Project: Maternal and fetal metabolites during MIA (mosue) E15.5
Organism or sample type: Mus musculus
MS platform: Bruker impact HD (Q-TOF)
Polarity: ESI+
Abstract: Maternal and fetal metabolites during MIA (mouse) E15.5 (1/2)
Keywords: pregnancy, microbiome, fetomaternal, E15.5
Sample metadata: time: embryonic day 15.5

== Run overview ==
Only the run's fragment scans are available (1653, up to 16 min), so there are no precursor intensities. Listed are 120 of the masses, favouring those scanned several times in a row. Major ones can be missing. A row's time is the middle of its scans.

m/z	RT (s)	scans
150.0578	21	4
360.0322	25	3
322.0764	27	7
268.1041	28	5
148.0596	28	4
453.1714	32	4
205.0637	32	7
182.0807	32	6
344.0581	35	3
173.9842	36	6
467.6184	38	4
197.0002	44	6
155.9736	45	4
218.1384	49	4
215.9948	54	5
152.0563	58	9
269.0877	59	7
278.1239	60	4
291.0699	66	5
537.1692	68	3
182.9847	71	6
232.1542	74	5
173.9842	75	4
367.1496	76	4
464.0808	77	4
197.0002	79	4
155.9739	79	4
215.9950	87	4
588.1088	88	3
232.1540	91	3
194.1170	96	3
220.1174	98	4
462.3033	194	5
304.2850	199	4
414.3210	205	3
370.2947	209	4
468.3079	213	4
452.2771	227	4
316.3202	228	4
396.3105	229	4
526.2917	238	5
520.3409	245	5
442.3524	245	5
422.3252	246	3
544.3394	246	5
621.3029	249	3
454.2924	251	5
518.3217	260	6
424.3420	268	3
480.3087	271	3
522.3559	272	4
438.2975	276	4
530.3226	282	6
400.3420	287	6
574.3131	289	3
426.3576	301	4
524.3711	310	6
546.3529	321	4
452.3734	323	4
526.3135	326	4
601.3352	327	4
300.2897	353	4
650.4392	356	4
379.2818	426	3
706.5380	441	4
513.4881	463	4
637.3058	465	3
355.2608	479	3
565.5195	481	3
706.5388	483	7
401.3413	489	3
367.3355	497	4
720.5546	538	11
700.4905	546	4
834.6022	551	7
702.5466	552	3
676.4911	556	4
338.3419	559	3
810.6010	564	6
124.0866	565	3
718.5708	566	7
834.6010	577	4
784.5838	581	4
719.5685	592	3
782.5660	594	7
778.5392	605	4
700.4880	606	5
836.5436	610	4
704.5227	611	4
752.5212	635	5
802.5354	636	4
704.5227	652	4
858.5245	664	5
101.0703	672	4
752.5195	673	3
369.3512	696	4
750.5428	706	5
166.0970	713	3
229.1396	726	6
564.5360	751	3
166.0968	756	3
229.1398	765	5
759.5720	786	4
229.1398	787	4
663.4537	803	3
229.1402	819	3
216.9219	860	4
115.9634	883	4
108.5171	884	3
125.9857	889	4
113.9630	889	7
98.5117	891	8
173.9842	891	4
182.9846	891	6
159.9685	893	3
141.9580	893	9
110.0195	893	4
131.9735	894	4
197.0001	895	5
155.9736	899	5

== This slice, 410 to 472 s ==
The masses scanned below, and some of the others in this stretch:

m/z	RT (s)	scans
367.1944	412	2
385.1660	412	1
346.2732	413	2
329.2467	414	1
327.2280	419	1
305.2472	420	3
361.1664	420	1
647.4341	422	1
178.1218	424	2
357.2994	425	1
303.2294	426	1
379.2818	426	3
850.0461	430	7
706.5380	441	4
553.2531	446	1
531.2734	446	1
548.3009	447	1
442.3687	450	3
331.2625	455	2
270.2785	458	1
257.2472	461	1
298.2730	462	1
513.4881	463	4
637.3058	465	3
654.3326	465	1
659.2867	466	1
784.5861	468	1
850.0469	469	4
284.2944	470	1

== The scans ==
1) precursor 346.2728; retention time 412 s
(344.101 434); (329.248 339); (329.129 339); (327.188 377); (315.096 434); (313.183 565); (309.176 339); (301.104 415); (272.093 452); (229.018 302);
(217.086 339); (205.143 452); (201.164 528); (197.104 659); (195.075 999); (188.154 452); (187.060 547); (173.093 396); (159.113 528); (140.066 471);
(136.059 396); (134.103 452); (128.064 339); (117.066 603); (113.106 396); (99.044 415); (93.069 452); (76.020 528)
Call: Ion formula probably C22H36NO2+. Some main peaks are unassigned, so the spectrum may be mixed.

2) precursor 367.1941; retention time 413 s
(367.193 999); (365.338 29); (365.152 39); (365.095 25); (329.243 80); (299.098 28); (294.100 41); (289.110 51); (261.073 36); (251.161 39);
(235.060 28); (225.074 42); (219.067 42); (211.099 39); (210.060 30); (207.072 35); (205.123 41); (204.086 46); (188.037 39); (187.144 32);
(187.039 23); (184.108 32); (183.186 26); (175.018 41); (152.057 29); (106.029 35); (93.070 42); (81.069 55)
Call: Small ions: 93.070 C7H9+, 81.069 C6H9+. Formula: undetermined. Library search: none.

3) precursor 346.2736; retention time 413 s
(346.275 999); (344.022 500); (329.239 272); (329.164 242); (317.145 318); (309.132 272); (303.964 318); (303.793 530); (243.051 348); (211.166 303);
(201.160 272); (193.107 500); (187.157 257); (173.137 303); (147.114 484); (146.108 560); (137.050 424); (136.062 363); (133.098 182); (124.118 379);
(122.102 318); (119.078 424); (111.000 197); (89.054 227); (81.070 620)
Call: Composition C22H36NO2+; not identified further. Some main peaks are unassigned, so the spectrum may be mixed.

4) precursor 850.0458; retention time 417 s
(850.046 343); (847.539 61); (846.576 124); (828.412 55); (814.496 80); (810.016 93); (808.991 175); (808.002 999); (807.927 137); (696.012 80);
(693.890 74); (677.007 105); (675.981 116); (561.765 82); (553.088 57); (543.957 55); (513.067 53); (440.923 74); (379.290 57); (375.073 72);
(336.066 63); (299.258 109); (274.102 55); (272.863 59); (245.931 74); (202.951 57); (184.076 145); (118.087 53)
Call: Small ions: 118.087 C5H12NO2+. Formula: undetermined. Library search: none.

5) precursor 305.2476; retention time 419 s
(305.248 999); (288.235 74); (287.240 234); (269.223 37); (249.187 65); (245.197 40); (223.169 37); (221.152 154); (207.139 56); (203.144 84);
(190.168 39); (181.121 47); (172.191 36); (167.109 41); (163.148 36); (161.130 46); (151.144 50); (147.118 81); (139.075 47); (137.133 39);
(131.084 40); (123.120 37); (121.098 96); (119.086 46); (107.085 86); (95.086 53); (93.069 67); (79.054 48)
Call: Composition C20H33O2+; not identified further.

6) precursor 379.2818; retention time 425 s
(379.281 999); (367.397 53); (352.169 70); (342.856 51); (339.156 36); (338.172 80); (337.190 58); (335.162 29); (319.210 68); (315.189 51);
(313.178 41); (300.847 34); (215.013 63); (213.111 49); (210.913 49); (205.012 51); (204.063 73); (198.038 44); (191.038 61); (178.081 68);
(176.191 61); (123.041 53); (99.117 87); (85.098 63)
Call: Ion formula probably C23H39O4+. This scan alone may not settle the call.

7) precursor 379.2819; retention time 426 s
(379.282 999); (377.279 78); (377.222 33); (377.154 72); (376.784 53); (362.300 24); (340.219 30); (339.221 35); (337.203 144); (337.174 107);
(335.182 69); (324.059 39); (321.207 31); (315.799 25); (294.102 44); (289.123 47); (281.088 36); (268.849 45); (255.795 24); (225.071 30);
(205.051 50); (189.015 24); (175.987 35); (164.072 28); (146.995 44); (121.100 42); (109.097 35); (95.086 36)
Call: Ion formula probably C23H39O4+. This scan alone may not settle the call.

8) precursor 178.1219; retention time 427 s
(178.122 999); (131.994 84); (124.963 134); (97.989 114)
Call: Ion formula probably C11H16NO+. This scan alone may not settle the call.

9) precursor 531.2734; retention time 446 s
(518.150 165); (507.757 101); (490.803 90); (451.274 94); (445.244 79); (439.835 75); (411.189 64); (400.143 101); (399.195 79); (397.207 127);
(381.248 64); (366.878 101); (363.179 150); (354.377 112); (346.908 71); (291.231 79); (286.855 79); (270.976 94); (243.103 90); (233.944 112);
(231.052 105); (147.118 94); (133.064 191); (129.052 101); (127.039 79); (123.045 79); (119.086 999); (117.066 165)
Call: Ion formula probably C33H39O6+.
Fragment ions: m/z 399.195 C27H27O3+; m/z 363.179 C20H27O6+; m/z 291.231 C19H31O2+; m/z 133.064 C9H9O+; m/z 127.039 C6H7O3+; m/z 119.086 C9H11+

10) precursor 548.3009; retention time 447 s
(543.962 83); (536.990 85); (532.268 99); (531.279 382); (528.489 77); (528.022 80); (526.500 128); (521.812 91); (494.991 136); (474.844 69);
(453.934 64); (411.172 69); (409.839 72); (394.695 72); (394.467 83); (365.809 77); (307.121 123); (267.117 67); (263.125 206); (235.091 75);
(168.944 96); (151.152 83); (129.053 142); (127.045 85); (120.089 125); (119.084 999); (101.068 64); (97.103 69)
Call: Ion formula probably C34H38N5O2+.
Fragment ions: m/z 532.268 C33H34N5O2+; m/z 411.172 C31H23O+; m/z 307.121 C22H15N2+; m/z 119.084 C9H11+

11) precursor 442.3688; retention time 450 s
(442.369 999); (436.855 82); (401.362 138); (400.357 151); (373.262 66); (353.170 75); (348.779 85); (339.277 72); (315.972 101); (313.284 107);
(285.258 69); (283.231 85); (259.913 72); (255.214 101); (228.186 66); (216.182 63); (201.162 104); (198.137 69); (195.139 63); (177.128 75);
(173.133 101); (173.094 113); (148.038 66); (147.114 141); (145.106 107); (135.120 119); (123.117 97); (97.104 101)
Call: Mass differences fit C2H2O to 400.357. Small ions: 173.133 C13H17+, 123.117 C9H15+. Formula: undetermined. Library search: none.

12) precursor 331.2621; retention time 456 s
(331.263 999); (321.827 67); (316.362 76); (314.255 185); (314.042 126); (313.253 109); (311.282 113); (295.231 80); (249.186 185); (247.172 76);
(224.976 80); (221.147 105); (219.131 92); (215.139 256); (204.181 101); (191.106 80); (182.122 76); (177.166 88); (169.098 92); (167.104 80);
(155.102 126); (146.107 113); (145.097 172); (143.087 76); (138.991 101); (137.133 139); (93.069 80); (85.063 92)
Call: Ion formula probably C22H35O2+.

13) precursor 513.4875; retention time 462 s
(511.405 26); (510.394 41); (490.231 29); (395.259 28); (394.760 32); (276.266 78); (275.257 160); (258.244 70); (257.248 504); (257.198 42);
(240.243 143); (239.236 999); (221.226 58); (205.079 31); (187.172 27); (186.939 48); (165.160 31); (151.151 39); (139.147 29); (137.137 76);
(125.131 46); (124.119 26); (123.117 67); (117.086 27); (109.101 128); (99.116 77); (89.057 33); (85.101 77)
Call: Composition C32H65O4+; not identified further.
Fragment ions: m/z 275.257 C16H35O3+; m/z 257.248 C16H33O2+; m/z 239.236 C16H31O+; m/z 221.226 C16H29+; m/z 125.131 C9H17+; m/z 123.117 C9H15+; m/z 109.101 C8H13+; m/z 99.116 C7H15+; m/z 85.101 C6H13+

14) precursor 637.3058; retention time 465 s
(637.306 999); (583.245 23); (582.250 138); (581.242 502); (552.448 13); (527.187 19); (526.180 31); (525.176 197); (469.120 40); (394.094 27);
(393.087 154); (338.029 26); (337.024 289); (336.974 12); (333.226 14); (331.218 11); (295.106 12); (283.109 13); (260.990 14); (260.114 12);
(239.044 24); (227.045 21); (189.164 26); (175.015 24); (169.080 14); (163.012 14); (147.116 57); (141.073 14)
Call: Ion formula probably C33H51O8P2+.
Fragment ions: m/z 637.306 C33H51O8P2+ precursor; m/z 582.250 C29H44O8P2+•; m/z 581.242 C29H43O8P2+; m/z 525.176 C25H35O8P2+; m/z 393.087 C15H23O8P2+; m/z 239.044 C4H17O7P2+; m/z 189.164 C14H21+; m/z 175.015 C6H8O4P+; m/z 147.116 C11H15+
Chance of each structure for C33H50O8P2 [M+H]+: CC(C)(C)c1ccc(OP2(=O)OCC3(CO2)COP(=O)(Oc2ccc(C(C)(C)C)cc2C(C)(C)C)OC3)c(C(C)(C)C)c1, p=28%; not listed, p=72%

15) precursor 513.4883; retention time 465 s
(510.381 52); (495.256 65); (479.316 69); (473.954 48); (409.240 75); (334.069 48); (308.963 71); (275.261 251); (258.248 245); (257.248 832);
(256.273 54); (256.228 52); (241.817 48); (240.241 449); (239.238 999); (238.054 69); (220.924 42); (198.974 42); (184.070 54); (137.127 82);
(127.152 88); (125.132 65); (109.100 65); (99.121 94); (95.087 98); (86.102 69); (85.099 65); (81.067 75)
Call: Composition C32H65O4+; not identified further. This scan alone may not settle the call.

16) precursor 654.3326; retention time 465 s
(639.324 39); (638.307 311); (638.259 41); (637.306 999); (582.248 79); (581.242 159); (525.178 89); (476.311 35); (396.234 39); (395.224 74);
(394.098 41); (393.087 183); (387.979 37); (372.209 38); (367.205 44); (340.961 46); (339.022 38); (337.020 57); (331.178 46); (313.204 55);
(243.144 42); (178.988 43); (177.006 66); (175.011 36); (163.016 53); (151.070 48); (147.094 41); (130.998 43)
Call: Ion formula probably C33H54NO8P2+. The call may need more than this one scan.
Fragment ions: m/z 637.306 C33H51O8P2+; m/z 581.242 C29H43O8P2+; m/z 525.178 C25H35O8P2+; m/z 393.087 C15H23O8P2+; m/z 340.961 C12H7O8P2+; m/z 331.178 C13H33O5P2+; m/z 313.204 C14H35O3P2+; m/z 177.006 C2H11O5P2+; m/z 163.016 C5H8O4P+; m/z 130.998 C4H3O5+
Chance of each structure for C33H50O8P2 [M+NH4]+: CC(C)(C)c1ccc(OP2(=O)OCC3(CO2)COP(=O)(Oc2ccc(C(C)(C)C)cc2C(C)(C)C)OC3)c(C(C)(C)C)c1, p=25%; not listed, p=75%

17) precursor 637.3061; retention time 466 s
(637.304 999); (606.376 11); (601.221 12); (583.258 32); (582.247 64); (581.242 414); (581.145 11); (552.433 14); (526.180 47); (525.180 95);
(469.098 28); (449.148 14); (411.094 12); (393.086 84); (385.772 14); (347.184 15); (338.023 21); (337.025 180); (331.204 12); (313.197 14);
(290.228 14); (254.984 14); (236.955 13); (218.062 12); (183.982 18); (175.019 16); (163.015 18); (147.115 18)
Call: Ion formula probably C33H51O8P2+.
Fragment ions: m/z 637.304 C33H51O8P2+ precursor; m/z 583.258 C29H45O8P2+; m/z 581.242 C29H43O8P2+; m/z 525.180 C25H35O8P2+; m/z 393.086 C15H23O8P2+; m/z 337.025 C18H10O5P+; m/z 163.015 C5H8O4P+; m/z 147.115 C11H15+
Chance of each structure for C33H50O8P2 [M+H]+: CC(C)(C)c1ccc(OP2(=O)OCC3(CO2)COP(=O)(Oc2ccc(C(C)(C)C)cc2C(C)(C)C)OC3)c(C(C)(C)C)c1, p=27%; not listed, p=73%

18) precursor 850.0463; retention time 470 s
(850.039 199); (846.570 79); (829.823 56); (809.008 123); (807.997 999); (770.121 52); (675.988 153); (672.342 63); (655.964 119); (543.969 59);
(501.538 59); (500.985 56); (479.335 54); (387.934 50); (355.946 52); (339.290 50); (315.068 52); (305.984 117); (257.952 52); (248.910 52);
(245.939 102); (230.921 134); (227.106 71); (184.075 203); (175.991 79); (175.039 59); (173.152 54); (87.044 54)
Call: Mass differences fit C3H6 to 807.997. Small ions: 87.044 C4H7O2+. Formula: undetermined. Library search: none.

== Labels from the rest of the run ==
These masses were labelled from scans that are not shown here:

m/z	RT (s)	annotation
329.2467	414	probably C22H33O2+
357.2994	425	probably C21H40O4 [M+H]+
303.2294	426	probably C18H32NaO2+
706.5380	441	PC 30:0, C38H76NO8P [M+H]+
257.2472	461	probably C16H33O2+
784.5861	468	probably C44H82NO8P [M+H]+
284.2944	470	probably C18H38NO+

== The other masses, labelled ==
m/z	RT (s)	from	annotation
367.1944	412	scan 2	no label
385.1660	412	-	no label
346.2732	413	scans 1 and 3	tentatively C22H36NO2+ (the spectrum may be mixed)
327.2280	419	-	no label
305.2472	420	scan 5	probably C20H33O2+
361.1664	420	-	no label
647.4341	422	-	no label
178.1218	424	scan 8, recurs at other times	tentatively C11H16NO+ (perhaps background, or a peak's tail)
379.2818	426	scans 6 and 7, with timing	tentatively C23H39O4+, though it may just be [M+Na]+ of the molecule that gives 357.2994 (C21H40O4)
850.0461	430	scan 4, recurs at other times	no label (perhaps background, or a peak's tail)
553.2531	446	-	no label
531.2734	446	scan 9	tentatively C33H39O6+
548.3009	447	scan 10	tentatively C34H38N5O2+
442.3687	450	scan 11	no label
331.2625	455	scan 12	tentatively C22H35O2+
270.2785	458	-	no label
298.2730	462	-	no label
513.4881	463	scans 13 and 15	C32H65O4+
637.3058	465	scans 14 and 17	tentatively C33H51O8P2+
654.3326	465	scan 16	tentatively C33H54NO8P2+
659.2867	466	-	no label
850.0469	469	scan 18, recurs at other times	no label (perhaps background, or a peak's tail)